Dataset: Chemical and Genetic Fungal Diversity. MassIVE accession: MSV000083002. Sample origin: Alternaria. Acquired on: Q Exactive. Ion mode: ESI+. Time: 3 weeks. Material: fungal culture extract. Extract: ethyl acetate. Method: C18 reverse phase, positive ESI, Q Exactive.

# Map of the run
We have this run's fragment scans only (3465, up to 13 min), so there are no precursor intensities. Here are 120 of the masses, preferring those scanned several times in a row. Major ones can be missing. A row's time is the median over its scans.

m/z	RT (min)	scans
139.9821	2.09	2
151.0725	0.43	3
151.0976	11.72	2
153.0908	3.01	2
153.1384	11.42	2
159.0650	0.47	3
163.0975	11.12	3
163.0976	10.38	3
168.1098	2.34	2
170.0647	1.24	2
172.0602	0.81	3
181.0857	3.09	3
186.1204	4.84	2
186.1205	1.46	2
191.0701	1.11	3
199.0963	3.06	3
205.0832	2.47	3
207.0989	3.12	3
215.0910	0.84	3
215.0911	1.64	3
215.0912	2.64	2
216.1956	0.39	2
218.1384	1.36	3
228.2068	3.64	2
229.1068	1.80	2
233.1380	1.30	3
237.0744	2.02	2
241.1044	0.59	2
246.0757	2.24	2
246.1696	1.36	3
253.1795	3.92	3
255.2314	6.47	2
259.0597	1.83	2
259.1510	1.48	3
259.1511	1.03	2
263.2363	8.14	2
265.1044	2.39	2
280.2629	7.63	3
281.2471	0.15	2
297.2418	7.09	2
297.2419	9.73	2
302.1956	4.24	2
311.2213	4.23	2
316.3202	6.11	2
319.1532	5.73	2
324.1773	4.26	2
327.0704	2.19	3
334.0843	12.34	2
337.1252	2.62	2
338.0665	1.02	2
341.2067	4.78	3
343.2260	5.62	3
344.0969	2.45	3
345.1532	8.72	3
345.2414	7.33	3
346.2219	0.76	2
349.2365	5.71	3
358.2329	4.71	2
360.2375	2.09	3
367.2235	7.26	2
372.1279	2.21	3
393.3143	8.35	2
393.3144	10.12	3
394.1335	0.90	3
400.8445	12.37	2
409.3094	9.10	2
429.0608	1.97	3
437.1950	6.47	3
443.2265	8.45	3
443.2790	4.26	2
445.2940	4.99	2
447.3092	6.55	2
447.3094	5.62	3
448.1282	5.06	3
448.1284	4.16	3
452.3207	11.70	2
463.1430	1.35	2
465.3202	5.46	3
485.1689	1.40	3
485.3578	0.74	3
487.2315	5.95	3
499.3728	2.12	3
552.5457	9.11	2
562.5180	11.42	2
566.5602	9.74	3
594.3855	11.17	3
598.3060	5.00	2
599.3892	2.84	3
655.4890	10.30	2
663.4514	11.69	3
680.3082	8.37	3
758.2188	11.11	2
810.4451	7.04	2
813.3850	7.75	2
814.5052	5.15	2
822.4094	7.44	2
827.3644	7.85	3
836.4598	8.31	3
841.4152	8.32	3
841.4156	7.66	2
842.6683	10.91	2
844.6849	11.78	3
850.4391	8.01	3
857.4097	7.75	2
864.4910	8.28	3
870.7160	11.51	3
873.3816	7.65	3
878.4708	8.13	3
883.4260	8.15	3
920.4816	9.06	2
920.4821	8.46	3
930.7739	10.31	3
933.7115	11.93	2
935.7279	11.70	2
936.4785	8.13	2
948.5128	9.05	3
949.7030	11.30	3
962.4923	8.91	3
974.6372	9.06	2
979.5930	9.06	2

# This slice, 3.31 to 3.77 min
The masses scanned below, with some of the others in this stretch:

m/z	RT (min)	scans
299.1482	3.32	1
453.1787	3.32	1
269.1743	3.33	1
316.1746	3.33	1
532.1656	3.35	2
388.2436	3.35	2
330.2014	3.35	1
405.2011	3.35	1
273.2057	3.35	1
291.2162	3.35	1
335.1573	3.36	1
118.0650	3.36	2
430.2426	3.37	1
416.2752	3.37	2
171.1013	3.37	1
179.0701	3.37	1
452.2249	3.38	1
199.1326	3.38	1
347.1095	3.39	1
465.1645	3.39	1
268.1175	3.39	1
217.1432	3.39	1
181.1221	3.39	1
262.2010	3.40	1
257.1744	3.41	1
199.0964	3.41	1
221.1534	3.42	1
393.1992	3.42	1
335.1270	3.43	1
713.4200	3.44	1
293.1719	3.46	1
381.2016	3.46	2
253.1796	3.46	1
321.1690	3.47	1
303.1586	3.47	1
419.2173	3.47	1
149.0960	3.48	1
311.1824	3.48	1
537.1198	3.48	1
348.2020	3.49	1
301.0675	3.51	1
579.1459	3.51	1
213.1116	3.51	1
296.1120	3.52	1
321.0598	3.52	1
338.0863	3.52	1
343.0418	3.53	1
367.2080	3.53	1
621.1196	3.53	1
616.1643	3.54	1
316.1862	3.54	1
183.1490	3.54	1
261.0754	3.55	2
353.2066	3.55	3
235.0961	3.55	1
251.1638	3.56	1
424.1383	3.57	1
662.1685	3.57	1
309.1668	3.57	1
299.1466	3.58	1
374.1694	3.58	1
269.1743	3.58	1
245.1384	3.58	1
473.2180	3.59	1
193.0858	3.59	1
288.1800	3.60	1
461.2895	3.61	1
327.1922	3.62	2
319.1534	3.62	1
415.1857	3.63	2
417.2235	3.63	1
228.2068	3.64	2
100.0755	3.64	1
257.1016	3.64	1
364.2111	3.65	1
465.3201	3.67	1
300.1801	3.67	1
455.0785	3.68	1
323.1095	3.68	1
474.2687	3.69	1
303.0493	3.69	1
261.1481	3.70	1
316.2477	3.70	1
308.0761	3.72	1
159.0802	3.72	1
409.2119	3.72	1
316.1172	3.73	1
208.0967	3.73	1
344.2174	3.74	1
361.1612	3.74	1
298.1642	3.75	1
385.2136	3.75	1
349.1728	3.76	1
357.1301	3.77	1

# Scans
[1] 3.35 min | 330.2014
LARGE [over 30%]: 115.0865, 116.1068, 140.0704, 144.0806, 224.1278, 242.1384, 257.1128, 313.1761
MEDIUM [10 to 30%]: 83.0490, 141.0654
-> Likely formula C15H24N2O5 ([M+NH4]+, ion C15H28N3O5+). (p = 0.85).
Peak formulas, by exact mass: 313.1761: C15H25N2O5+ (loss of NH3); 257.1128: C11H17N2O5+ (loss of C4H11N); 242.1384: C12H20NO4+ (loss of C3H8N2O); 224.1278: C12H18NO3+; 144.0806: C10H10N+; 141.0654: C6H9N2O2+; 140.0704: C7H10NO2+; 116.1068: C6H14NO+; 115.0865: C5H11N2O+; 83.0490: C5H7O+

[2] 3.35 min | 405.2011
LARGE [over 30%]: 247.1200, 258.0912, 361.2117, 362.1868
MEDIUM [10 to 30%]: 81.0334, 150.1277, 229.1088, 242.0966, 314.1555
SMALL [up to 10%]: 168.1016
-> Neutral losses: CO2 to 361.2117. By mass alone: 150.1277 C10H16N+, 81.0334 C5H5O+.

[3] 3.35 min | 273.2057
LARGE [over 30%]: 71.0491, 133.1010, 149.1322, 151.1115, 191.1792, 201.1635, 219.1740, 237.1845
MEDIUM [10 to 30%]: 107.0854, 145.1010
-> Likely formula C15H28O4 ([M+H]+, ion C15H29O4+). (p = 0.96).
Peak formulas, by exact mass: 237.1845: C15H25O2+ (loss of 2 H2O); 219.1740: C15H23O+ (loss of 3 H2O); 201.1635: C15H21+; 191.1792: C14H23+; 149.1322: C11H17+; 145.1010: C11H13+; 133.1010: C10H13+; 107.0854: C8H11+; 71.0491: C4H7O+

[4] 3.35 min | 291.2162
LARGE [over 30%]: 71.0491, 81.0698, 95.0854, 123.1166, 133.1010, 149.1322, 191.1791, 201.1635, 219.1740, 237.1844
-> Likely formula C15H30O5 ([M+H]+, ion C15H31O5+). (p = 0.98).
Peak formulas, by exact mass: 237.1844: C15H25O2+ (loss of 3 H2O); 219.1740: C15H23O+; 201.1635: C15H21+; 191.1791: C14H23+; 149.1322: C11H17+; 133.1010: C10H13+; 123.1166: C9H15+; 95.0854: C7H11+; 81.0698: C6H9+; 71.0491: C4H7O+

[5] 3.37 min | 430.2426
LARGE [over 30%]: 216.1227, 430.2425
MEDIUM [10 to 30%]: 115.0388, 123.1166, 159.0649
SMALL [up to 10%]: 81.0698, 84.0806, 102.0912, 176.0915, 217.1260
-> The ion is C21H36NO8+. (p = 0.99). Likely class: Carboxylic acids and derivatives.
Peak formulas, by exact mass: 430.2425: C21H36NO8+ precursor; 216.1227: C10H18NO4+; 176.0915: C7H14NO4+; 159.0649: C7H11O4+; 123.1166: C9H15+; 115.0388: C5H7O3+; 102.0912: C5H12NO+; 84.0806: C5H10N+; 81.0698: C6H9+

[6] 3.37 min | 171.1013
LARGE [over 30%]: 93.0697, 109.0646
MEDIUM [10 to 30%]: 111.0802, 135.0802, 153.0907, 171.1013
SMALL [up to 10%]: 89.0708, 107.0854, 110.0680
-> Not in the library, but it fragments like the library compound (CC=CC(CC(=O)O)CC(=O)O) offset by -1.9793 = +CH2 -O. Likely C9H14O3, observed as [M+H]+. The formula is firmer than the structure.
Peak formulas, by exact mass: 171.1013: C9H15O3+ precursor; 153.0907: C9H13O2+ (loss of H2O); 135.0802: C9H11O+ (loss of 2 H2O); 111.0802: C7H11O+ (loss of C2H4O2); 109.0646: C7H9O+ (loss of C2H6O2); 107.0854: C8H11+ (loss of CH2O2 + H2O); 93.0697: C7H9+ (loss of C2H6O3)

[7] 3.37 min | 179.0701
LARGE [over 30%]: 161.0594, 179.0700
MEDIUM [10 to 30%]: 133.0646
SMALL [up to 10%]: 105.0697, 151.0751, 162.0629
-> The ion is C10H11O3+. (p = 1.00). Likely class: Cinnamic acids and derivatives.
Peak formulas, by exact mass: 179.0700: C10H11O3+ precursor; 161.0594: C10H9O2+ (loss of H2O); 151.0751: C9H11O2+ (loss of CO); 133.0646: C9H9O+ (loss of CH2O2); 105.0697: C8H9+ (loss of C2H2O3)

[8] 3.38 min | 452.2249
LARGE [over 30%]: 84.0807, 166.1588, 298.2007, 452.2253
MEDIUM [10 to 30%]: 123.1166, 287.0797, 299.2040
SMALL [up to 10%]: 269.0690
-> Tentatively COC(=O)CCC(=O)OCCN1C(C)(C)CC(OC(=O)CCC(=O)OC)CC1(C)C (C21H35NO8, [M+Na]+). (p = 0.52).
Peak formulas, by exact mass: 452.2253: C21H35NNaO8+ precursor; 298.2007: C16H28NO4+; 166.1588: C11H20N+; 123.1166: C9H15+; 84.0807: C5H10N+
Ranked candidates for C21H35NO8 [M+Na]+: COC(=O)CCC(=O)OCCN1C(C)(C)CC(OC(=O)CCC(=O)OC)CC1(C)C, p=52%; not listed, p=48%

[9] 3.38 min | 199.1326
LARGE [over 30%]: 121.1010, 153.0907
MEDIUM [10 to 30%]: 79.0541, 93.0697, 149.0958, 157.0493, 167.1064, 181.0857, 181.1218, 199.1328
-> The ion is C11H19O3+. (p = 1.00).
Peak formulas, by exact mass: 199.1328: C11H19O3+ precursor; 181.1218: C11H17O2+ (loss of H2O); 167.1064: C10H15O2+ (loss of CH4O); 153.0907: C9H13O2+ (loss of C2H6O); 149.0958: C10H13O+; 93.0697: C7H9+; 79.0541: C6H7+

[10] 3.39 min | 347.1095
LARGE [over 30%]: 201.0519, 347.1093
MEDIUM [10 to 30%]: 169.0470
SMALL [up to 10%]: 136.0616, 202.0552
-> Likely formula C16H20O7 ([M+Na]+, ion C16H20NaO7+). (p = 0.97).
Peak formulas, by exact mass: 347.1093: C16H20NaO7+ precursor; 201.0519: C10H10NaO3+; 169.0470: C6H10NaO4+

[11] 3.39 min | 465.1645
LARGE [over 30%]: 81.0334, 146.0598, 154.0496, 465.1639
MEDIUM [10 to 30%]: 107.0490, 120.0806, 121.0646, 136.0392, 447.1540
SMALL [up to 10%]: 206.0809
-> Likely formula C25H24N2O7 ([M+H]+, ion C25H25N2O7+). (p = 0.94).
Peak formulas, by exact mass: 465.1639: C25H25N2O7+ precursor; 447.1540: C25H23N2O6+ (loss of H2O); 206.0809: C11H12NO3+; 154.0496: C7H8NO3+; 146.0598: C9H8NO+; 136.0392: C7H6NO2+; 121.0646: C8H9O+; 120.0806: C8H10N+; 107.0490: C7H7O+; 81.0334: C5H5O+

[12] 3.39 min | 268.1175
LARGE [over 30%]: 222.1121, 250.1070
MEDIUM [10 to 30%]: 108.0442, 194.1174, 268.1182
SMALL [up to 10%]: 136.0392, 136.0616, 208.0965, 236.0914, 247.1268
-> Likely formula C13H17NO5 ([M+H]+, ion C13H18NO5+). (p = 0.94).
Peak formulas, by exact mass: 268.1182: C13H18NO5+ precursor; 250.1070: C13H16NO4+ (loss of H2O); 236.0914: C12H14NO4+ (loss of CH4O); 222.1121: C12H16NO3+ (loss of CH2O2); 208.0965: C11H14NO3+ (loss of C2H4O2); 194.1174: C11H16NO2+ (loss of C2H2O3); 136.0392: C7H6NO2+; 108.0442: C6H6NO+

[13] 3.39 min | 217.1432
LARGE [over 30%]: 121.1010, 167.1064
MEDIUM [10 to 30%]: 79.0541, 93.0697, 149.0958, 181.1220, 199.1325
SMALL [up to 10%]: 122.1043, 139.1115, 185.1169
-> The ion is C11H21O4+. (p = 1.00).
Peak formulas, by exact mass: 199.1325: C11H19O3+ (loss of H2O); 185.1169: C10H17O3+ (loss of CH4O); 181.1220: C11H17O2+ (loss of 2 H2O); 167.1064: C10H15O2+; 149.0958: C10H13O+; 139.1115: C9H15O+ (loss of C2H6O3); 93.0697: C7H9+; 79.0541: C6H7+

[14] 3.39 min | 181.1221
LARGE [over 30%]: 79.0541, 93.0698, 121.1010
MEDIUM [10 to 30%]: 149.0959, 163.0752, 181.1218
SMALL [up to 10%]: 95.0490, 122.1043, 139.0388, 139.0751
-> The ion is C11H17O2+. (p = 1.00).
Peak formulas, by exact mass: 181.1218: C11H17O2+ precursor; 149.0959: C10H13O+ (loss of CH4O); 139.0751: C8H11O2+ (loss of C3H6); 95.0490: C6H7O+ (loss of C5H10O); 93.0698: C7H9+ (loss of C4H8O2); 79.0541: C6H7+

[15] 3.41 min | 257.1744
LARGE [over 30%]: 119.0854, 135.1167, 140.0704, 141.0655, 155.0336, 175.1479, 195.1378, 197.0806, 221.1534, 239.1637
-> Likely formula C14H24O4 ([M+H]+, ion C14H25O4+). (p = 0.82).
Peak formulas, by exact mass: 239.1637: C14H23O3+ (loss of H2O); 221.1534: C14H21O2+ (loss of 2 H2O); 195.1378: C12H19O2+ (loss of C2H6O2); 175.1479: C13H19+; 135.1167: C10H15+; 119.0854: C9H11+

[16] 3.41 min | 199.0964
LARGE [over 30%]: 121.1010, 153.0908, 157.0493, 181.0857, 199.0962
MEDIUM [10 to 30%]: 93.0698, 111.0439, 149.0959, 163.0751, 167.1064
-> Likely formula C10H14O4 ([M+H]+, ion C10H15O4+). (p = 0.96).
Peak formulas, by exact mass: 199.0962: C10H15O4+ precursor; 181.0857: C10H13O3+ (loss of H2O); 163.0751: C10H11O2+ (loss of 2 H2O); 157.0493: C7H9O4+ (loss of C3H6); 153.0908: C9H13O2+ (loss of CH2O2); 111.0439: C6H7O2+ (loss of C4H8O2); 93.0698: C7H9+

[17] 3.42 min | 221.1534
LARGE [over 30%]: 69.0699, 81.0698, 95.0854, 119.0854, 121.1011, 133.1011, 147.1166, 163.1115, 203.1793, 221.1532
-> Comes out with scan 15, and the two masses fit one molecule, C14H24O4, as [M+H]+ there and [M+H-2H2O]+ here. The ion is then C14H21O2+.
Peak formulas, by exact mass: 221.1532: C14H21O2+ precursor; 163.1115: C11H15O+ (loss of C3H6O); 147.1166: C11H15+ (loss of C3H6O2); 133.1011: C10H13+ (loss of C4H8O2); 119.0854: C9H11+; 95.0854: C7H11+; 81.0698: C6H9+; 69.0699: C5H9+

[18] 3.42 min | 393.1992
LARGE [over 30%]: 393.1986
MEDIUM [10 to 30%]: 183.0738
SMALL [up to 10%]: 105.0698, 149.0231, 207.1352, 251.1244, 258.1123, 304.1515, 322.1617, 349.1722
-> Likely formula C18H30N2O6 ([M+Na]+, ion C18H30N2NaO6+). (p = 0.86). Likely class: Carboxylic acids and derivatives.
Peak formulas, by exact mass: 393.1986: C18H30N2NaO6+ precursor; 349.1722: C16H26N2NaO5+ (loss of C2H4O); 322.1617: C15H25NNaO5+ (loss of C3H5NO); 304.1515: C15H23NNaO4+ (loss of C3H7NO2); 258.1123: C15H16NO3+; 251.1244: C12H20NaO4+; 207.1352: C11H20NaO2+; 183.0738: C6H12N2NaO3+; 149.0231: C8H5O3+; 105.0698: C8H9+

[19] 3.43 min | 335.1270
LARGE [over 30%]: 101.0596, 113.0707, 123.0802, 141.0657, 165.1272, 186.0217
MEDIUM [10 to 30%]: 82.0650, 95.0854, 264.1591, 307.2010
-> Ranked ion formulas (unconfirmed): C13H23N2O6S+, score 0.52. If right, neutral C13H22N2O6S, [M+H]+. Assuming C13H23N2O6S+: assigned product ions: 186.0217 C7H8NO3S+, 165.1272 C11H17O+, 141.0657 C6H9N2O2+, 123.0802 C8H11O+, 113.0707 C5H9N2O+, 101.0596 C5H9O2+, 95.0854 C7H11+, 82.0650 C5H8N+.

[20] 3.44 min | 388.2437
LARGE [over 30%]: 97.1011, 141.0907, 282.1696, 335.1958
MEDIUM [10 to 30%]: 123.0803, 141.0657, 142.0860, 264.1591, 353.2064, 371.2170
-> Likely formula C18H30N2O6 ([M+NH4]+, ion C18H34N3O6+). (p = 0.80).
Peak formulas, by exact mass: 371.2170: C18H31N2O6+ (loss of NH3); 353.2064: C18H29N2O5+ (loss of H2O + NH3); 335.1958: C18H27N2O4+ (loss of 2 H2O + NH3); 282.1696: C15H24NO4+; 264.1591: C15H22NO3+; 142.0860: C7H12NO2+; 141.0907: C8H13O2+; 141.0657: C6H9N2O2+; 123.0803: C8H11O+; 97.1011: C7H13+

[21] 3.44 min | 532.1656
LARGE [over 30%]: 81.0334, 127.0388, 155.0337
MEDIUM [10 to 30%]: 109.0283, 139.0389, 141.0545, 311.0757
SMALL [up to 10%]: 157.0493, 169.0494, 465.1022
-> Likely formula C22H26O14 ([M+NH4]+, ion C22H30NO14+). (p = 0.83).
Peak formulas, by exact mass: 465.1022: C21H21O12+; 311.0757: C14H15O8+; 169.0494: C8H9O4+; 157.0493: C7H9O4+; 155.0337: C7H7O4+; 141.0545: C7H9O3+; 139.0389: C7H7O3+; 127.0388: C6H7O3+; 109.0283: C6H5O2+; 81.0334: C5H5O+

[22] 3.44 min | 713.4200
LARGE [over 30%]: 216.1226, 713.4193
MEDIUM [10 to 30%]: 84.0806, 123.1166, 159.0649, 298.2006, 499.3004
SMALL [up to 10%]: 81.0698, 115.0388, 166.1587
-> Best ion formula, uncertain: C36H61N2O12+. (p = 0.67).
Peak formulas, by exact mass: 713.4193: C36H61N2O12+ precursor; 499.3004: C25H43N2O8+; 298.2006: C16H28NO4+; 216.1226: C10H18NO4+; 166.1587: C11H20N+; 159.0649: C7H11O4+; 123.1166: C9H15+; 115.0388: C5H7O3+; 84.0806: C5H10N+; 81.0698: C6H9+

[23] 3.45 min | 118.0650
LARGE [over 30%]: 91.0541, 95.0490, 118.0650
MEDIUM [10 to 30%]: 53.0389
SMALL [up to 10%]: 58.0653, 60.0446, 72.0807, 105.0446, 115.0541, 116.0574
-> The ion is C8H8N+.

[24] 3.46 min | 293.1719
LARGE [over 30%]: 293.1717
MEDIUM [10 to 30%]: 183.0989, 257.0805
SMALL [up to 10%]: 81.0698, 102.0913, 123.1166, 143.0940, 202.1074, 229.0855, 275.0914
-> By mass alone: 123.1166 C9H15+, 102.0913 C5H12NO+, 81.0698 C6H9+.

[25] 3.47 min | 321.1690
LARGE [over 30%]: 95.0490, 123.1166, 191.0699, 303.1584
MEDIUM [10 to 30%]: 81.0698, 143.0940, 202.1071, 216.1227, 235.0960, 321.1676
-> Likely formula C18H24O5 ([M+H]+, ion C18H25O5+). (p = 0.90).
Peak formulas, by exact mass: 321.1676: C18H25O5+ precursor; 303.1584: C18H23O4+ (loss of H2O); 235.0960: C13H15O4+ (loss of C5H10O); 191.0699: C11H11O3+; 123.1166: C9H15+; 95.0490: C6H7O+; 81.0698: C6H9+

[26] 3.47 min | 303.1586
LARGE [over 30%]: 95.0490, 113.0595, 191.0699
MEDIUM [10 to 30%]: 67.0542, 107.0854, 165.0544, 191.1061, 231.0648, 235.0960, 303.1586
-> Elutes with scan 25, and together they fit one molecule, C18H24O5, as [M+H]+ there and [M+H-H2O]+ here. That would make the ion C18H23O4+.
Peak formulas, by exact mass: 303.1586: C18H23O4+ precursor; 235.0960: C13H15O4+ (loss of C5H8); 231.0648: C13H11O4+ (loss of C5H12); 191.1061: C12H15O2+; 191.0699: C11H11O3+; 165.0544: C9H9O3+; 113.0595: C6H9O2+; 107.0854: C8H11+; 95.0490: C6H7O+; 67.0542: C5H7+

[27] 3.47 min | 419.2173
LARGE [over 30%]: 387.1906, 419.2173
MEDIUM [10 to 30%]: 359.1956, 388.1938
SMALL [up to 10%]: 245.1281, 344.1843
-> Ranked ion formulas (unconfirmed): C22H31N2O6+, score 0.28. Neutral losses: CH4O to 387.1906, C2H4O2 to 359.1956.

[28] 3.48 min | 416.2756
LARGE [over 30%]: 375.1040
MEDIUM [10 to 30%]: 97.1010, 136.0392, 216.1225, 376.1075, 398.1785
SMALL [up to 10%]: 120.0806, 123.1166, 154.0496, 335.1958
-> By mass alone: 154.0496 C7H8NO3+, 123.1166 C9H15+, 120.0806 C8H10N+, 97.1010 C7H13+.

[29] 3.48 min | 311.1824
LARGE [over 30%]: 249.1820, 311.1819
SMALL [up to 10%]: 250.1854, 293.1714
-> Likely formula C15H28O5 ([M+Na]+, ion C15H28NaO5+). (p = 0.99).
Peak formulas, by exact mass: 311.1819: C15H28NaO5+ precursor; 293.1714: C15H26NaO4+ (loss of H2O); 249.1820: C14H26NaO2+ (loss of CH2O3)
Ranked candidates for C15H28O5 [M+Na]+: 3-hydroxypentadecanedioic acid, O=C(O)CCCCCCCCCCCC(O)CC(=O)O, p=18%; not listed, p=82%

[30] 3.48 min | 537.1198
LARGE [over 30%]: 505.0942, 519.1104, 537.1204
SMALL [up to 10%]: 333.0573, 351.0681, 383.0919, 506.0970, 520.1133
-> Likely formula C22H26O14 ([M+Na]+, ion C22H26NaO14+). (p = 0.94).
Peak formulas, by exact mass: 537.1204: C22H26NaO14+ precursor; 519.1104: C22H24NaO13+ (loss of H2O); 505.0942: C21H22NaO13+ (loss of CH4O); 351.0681: C14H16NaO9+; 333.0573: C14H14NaO8+

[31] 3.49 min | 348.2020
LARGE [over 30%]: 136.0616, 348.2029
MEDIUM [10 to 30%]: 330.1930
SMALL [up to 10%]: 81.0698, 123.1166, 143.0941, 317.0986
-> Likely formula C17H25N5O3 ([M+H]+, ion C17H26N5O3+). (p = 0.75).
Peak formulas, by exact mass: 348.2029: C17H26N5O3+ precursor; 330.1930: C17H24N5O2+ (loss of H2O); 136.0616: C5H6N5+; 123.1166: C9H15+; 81.0698: C6H9+
Ranked candidates for C17H25N5O3 [M+H]+: O=C(O)CCCCCCCCCCC(=O)Nc1ncnc2nc[nH]c12 (in silico), p=16%; not listed, p=84%

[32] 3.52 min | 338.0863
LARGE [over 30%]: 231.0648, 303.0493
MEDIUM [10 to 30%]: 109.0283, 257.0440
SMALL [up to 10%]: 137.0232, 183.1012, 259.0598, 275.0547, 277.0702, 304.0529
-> [M+NH4]+ of C15H12O8; a weak lead is alternarian acid, COc1cc(O)c(C(=O)O)c(-c2c(C)cc(C(=O)O)oc2=O)c1 or something close to it. (p = 0.60).
Peak formulas, by exact mass: 303.0493: C15H11O7+ (loss of H2O + NH3); 277.0702: C14H13O6+ (loss of CH3NO2); 275.0547: C14H11O6+ (loss of CH5NO2); 259.0598: C14H11O5+ (loss of CH5NO3); 257.0440: C14H9O5+; 231.0648: C13H11O4+; 137.0232: C7H5O3+; 109.0283: C6H5O2+
Ranked candidates for C15H12O8 [M+NH4]+: alternarian acid, COc1cc(O)c(C(=O)O)c(-c2c(C)cc(C(=O)O)oc2=O)c1, p=40%; COc1cc(O)cc(-c2c(C)cc(C(=O)O)oc2=O)c1C(=O)O, p=6%; COc1cc(O)c2c(=O)oc(C(=O)O)c(C(C)=CC(=O)O)c2c1, p=5%; COc1cc(O)c(C(=O)O)c(-c2c(C)cc(=O)oc2C(=O)O)c1, p=3%; not listed, p=46%

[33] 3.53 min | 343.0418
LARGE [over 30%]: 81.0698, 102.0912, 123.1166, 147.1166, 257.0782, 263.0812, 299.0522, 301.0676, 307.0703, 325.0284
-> Elutes with scan 32, and the two masses fit one molecule, C15H12O8, as [M+NH4]+ there and [M+Na]+ here. From this scan alone: Neutral losses: CO2 to 299.0522. By mass alone: 123.1166 C9H15+, 102.0912 C5H12NO+, 81.0698 C6H9+.

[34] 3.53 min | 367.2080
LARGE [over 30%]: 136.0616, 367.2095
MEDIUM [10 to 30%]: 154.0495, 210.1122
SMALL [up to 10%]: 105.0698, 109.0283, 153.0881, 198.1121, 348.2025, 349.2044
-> Best ion formula, uncertain: C18H32NaO6+. This scan alone may not settle the call.

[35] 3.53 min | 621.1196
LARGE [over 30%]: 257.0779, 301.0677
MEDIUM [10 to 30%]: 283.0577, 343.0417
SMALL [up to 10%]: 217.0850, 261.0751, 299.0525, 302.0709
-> Best ion formula, uncertain: C29H26NaO14+. Another ion of the same compound would help confirm this. (p = 0.81).
Peak formulas, by exact mass: 343.0417: C15H12NaO8+; 301.0677: C14H14NaO6+; 299.0525: C14H12NaO6+; 283.0577: C14H12NaO5+; 261.0751: C14H13O5+; 257.0779: C13H14NaO4+; 217.0850: C13H13O3+

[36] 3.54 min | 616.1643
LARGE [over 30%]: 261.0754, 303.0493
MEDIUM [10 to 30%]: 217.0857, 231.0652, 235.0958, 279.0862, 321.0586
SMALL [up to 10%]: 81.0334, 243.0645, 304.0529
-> Likely formula C29H26O14 ([M+NH4]+, ion C29H30NO14+). This scan alone may not settle the call. (p = 0.78).
Peak formulas, by exact mass: 303.0493: C15H11O7+; 279.0862: C14H15O6+; 261.0754: C14H13O5+; 243.0645: C14H11O4+; 235.0958: C13H15O4+; 231.0652: C13H11O4+; 217.0857: C13H13O3+; 81.0334: C5H5O+

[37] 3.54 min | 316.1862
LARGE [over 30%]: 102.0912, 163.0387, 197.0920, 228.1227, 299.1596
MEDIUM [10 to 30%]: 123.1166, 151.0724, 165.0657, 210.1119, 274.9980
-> Likely formula C14H22N2O5 ([M+NH4]+, ion C14H26N3O5+). (p = 0.73).
Peak formulas, by exact mass: 299.1596: C14H23N2O5+ (loss of NH3); 228.1227: C11H18NO4+ (loss of C3H8N2O); 210.1119: C11H16NO3+; 197.0920: C9H13N2O3+; 165.0657: C8H9N2O2+; 163.0387: C9H7O3+; 123.1166: C9H15+; 102.0912: C5H12NO+

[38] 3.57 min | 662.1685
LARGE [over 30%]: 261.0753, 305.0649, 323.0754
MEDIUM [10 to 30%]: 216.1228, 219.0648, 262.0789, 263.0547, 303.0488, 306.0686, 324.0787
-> No confident match or formula.

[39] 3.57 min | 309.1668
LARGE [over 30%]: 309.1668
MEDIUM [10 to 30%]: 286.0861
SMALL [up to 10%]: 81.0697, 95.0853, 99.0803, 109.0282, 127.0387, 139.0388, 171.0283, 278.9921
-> Best ion formula, uncertain: C15H26NaO5+. This spectrum alone may not be enough to confirm it. (p = 0.68).
Peak formulas, by exact mass: 309.1668: C15H26NaO5+ precursor; 139.0388: C7H7O3+; 127.0387: C6H7O3+; 109.0282: C6H5O2+; 99.0803: C6H11O+; 95.0853: C7H11+; 81.0697: C6H9+

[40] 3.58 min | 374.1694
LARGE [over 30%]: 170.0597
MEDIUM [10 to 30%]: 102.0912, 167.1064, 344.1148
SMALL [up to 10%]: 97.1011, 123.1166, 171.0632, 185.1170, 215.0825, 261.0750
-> Best ion formula, uncertain: C19H24N3O5+. This scan alone may not settle the call. (p = 0.75).
Peak formulas, by exact mass: 261.0750: C14H13O5+; 185.1170: C10H17O3+; 170.0597: C11H8NO+; 167.1064: C10H15O2+; 123.1166: C9H15+; 102.0912: C5H12NO+; 97.1011: C7H13+

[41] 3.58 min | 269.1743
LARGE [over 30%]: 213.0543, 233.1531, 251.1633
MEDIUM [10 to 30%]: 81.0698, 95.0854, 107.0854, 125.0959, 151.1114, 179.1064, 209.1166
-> Likely formula C15H24O4 ([M+H]+, ion C15H25O4+). (p = 0.75).
Peak formulas, by exact mass: 251.1633: C15H23O3+ (loss of H2O); 233.1531: C15H21O2+ (loss of 2 H2O); 209.1166: C12H17O3+ (loss of C3H8O); 179.1064: C11H15O2+ (loss of C4H10O2); 151.1114: C10H15O+; 125.0959: C8H13O+; 107.0854: C8H11+; 95.0854: C7H11+; 81.0698: C6H9+

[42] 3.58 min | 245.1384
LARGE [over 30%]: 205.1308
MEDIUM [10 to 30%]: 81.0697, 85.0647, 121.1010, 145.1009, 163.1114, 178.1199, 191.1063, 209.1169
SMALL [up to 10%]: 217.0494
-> Best ion formula, uncertain: C12H21O5+. (p = 0.63).
Peak formulas, by exact mass: 209.1169: C12H17O3+ (loss of 2 H2O); 191.1063: C12H15O2+ (loss of 3 H2O); 163.1114: C11H15O+; 145.1009: C11H13+; 85.0647: C5H9O+; 81.0697: C6H9+

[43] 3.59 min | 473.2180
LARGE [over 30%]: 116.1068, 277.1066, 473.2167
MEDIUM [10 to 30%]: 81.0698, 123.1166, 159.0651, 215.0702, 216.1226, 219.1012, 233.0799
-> Best ion formula, uncertain: C26H33O8+. (p = 0.59).
Peak formulas, by exact mass: 473.2167: C26H33O8+ precursor; 277.1066: C15H17O5+; 233.0799: C13H13O4+; 219.1012: C13H15O3+; 215.0702: C13H11O3+; 159.0651: C7H11O4+; 123.1166: C9H15+; 81.0698: C6H9+

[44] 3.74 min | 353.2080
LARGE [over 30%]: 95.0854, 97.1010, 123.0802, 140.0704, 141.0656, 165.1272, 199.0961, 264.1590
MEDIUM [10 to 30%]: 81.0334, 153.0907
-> By mass alone: 165.1272 C11H17O+, 141.0656 C6H9N2O2+, 140.0704 C7H10NO2+, 123.0802 C8H11O+, 97.1010 C7H13+, 95.0854 C7H11+, 81.0334 C5H5O+.

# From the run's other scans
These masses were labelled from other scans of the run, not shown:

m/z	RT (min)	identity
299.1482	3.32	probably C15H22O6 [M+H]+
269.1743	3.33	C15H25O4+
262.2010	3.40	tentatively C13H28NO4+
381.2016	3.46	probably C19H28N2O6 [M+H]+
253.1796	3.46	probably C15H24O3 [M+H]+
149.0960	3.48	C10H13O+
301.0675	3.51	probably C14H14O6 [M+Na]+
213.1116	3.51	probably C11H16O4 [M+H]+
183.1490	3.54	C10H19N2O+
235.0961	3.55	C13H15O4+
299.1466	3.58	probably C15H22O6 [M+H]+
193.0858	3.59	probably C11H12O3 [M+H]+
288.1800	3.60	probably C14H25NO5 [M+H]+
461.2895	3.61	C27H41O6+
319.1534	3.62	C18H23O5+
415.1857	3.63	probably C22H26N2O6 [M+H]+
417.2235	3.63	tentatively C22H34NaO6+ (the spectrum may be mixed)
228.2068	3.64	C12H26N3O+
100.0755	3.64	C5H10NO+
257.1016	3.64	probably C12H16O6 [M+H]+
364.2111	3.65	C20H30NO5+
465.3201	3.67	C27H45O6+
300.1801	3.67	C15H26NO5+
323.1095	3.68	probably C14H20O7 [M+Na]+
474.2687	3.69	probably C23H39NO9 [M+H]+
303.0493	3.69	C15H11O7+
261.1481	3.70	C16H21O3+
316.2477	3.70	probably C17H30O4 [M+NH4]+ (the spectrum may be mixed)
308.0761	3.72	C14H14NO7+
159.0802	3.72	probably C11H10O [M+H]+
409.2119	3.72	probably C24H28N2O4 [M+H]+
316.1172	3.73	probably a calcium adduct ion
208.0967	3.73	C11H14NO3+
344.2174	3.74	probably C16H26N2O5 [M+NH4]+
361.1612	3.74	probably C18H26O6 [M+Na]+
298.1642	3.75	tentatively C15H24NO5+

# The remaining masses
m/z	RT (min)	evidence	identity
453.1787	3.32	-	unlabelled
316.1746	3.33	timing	probably [M+NH4]+ of the molecule that gives 299.1482 (C15H22O6)
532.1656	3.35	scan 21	probably C22H26O14 [M+NH4]+
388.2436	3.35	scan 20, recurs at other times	probably C18H30N2O6 [M+NH4]+ (perhaps background, or a peak's tail)
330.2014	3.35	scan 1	probably C15H24N2O5 [M+NH4]+
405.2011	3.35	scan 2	unlabelled
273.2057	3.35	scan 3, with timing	probably [M+H-H2O]+ of the molecule that gives 291.2162 (C15H30O5)
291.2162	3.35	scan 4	probably C15H30O5 [M+H]+
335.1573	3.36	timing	probably [M+Na]+ of the molecule that gives 330.2014 (C15H24N2O5)
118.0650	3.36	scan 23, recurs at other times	probably C8H8N+ (perhaps background, or a peak's tail)
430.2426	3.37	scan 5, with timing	probably [M+H]+ of the molecule that gives 452.2249 (C21H35NO8), usually a lab contaminant
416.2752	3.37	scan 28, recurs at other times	unlabelled (perhaps background, or a peak's tail)
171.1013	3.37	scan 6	probably C9H14O3 [M+H]+
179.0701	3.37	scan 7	C10H11O3+
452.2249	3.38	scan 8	tentatively COC(=O)CCC(=O)OCCN1C(C)(C)CC(OC(=O)CCC(=O)OC)CC1(C)C, C21H35NO8 [M+Na]+, usually a lab contaminant
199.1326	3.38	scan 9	C11H19O3+
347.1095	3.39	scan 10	probably C16H20O7 [M+Na]+
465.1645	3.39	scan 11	probably C25H24N2O7 [M+H]+
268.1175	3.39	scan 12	probably C13H17NO5 [M+H]+
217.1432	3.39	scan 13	C11H21O4+
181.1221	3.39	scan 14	C11H17O2+
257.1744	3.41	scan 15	probably C14H24O4 [M+H]+
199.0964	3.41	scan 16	probably C10H14O4 [M+H]+
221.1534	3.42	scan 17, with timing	probably [M+H-2H2O]+ of the molecule that gives 257.1744 (C14H24O4)
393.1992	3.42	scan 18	probably C18H30N2O6 [M+Na]+
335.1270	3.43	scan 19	unlabelled
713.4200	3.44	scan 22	tentatively C36H61N2O12+
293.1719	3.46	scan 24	unlabelled
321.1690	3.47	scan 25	probably C18H24O5 [M+H]+
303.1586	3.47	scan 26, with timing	probably [M+H-H2O]+ of the molecule that gives 321.1690 (C18H24O5)
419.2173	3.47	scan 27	unlabelled
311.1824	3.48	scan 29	probably C15H28O5 [M+Na]+
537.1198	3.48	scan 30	probably C22H26O14 [M+Na]+
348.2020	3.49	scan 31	probably C17H25N5O3 [M+H]+
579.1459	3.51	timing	probably [2M+Na]+ of the molecule that gives 301.0675 (C14H14O6)
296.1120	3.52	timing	probably [M+NH4]+ of the molecule that gives 301.0675 (C14H14O6)
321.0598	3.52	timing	probably [M+H]+ of the molecule that gives 338.0863 (tentatively alternarian acid or an isomer)
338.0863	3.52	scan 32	tentatively alternarian acid or an isomer, C15H12O8 [M+NH4]+
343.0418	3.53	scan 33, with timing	probably [M+Na]+ of the molecule that gives 338.0863 (tentatively alternarian acid or an isomer)
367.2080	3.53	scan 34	tentatively C18H32NaO6+
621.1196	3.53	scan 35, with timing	probably [M+Na]+ of the molecule that gives 616.1643 (C29H26O14)
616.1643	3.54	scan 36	probably C29H26O14 [M+NH4]+
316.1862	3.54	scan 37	probably C14H22N2O5 [M+NH4]+
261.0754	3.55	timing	probably [M+H-H2O]+ of the molecule that gives 301.0675 (C14H14O6)
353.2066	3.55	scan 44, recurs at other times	unlabelled (perhaps background, or a peak's tail)
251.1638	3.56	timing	probably [M+H-H2O]+ of the molecule that gives 269.1743 (C15H24O4)
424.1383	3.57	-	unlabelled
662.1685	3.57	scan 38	unlabelled
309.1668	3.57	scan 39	tentatively C15H26NaO5+
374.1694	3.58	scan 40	tentatively C19H24N3O5+
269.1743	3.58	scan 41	probably C15H24O4 [M+H]+
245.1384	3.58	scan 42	tentatively C12H21O5+
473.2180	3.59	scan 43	tentatively C26H33O8+
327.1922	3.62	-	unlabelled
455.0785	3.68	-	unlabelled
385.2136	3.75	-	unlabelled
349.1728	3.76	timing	probably [M+Na]+ of the molecule that gives 344.2174 (C16H26N2O5)
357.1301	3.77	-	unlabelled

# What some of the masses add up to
- At 3.32 min, 2 masses probably come from one molecule, C15H22O6: 299.1482 [M+H]+ and 316.1746 [M+NH4]+.
- At 3.35 min, 2 masses probably come from one molecule, C15H24N2O5: 330.2014 [M+NH4]+ and 335.1573 [M+Na]+.
- At 3.35 min, 2 masses probably come from one molecule, C15H30O5: 291.2162 [M+H]+ and 273.2057 [M+H-H2O]+.
- At 3.38 min, 2 masses probably come from one molecule, tentatively COC(=O)CCC(=O)OCCN1C(C)(C)CC(OC(=O)CCC(=O)OC)CC1(C)C (C21H35NO8), usually a lab contaminant: 452.2249 [M+Na]+ and 430.2426 [M+H]+.
- At 3.41 min, 2 masses probably come from one molecule, C14H24O4: 257.1744 [M+H]+ and 221.1534 [M+H-2H2O]+.
- At 3.47 min, 2 masses probably come from one molecule, C18H24O5: 321.1690 [M+H]+ and 303.1586 [M+H-H2O]+.
- At 3.51 min, 4 masses probably come from one molecule, C14H14O6: 301.0675 [M+Na]+, 296.1120 [M+NH4]+, 261.0754 [M+H-H2O]+ and 579.1459 [2M+Na]+.
- At 3.52 min, 3 masses probably come from one molecule, tentatively alternarian acid or an isomer (C15H12O8): 338.0863 [M+NH4]+, 321.0598 [M+H]+ and 343.0418 [M+Na]+.
- At 3.54 min, 2 masses probably come from one molecule, C29H26O14: 616.1643 [M+NH4]+ and 621.1196 [M+Na]+.
- At 3.58 min, 2 masses probably come from one molecule, C15H24O4: 269.1743 [M+H]+ and 251.1638 [M+H-H2O]+.
- At 3.74 min, 2 masses probably come from one molecule, C16H26N2O5: 344.2174 [M+NH4]+ and 349.1728 [M+Na]+.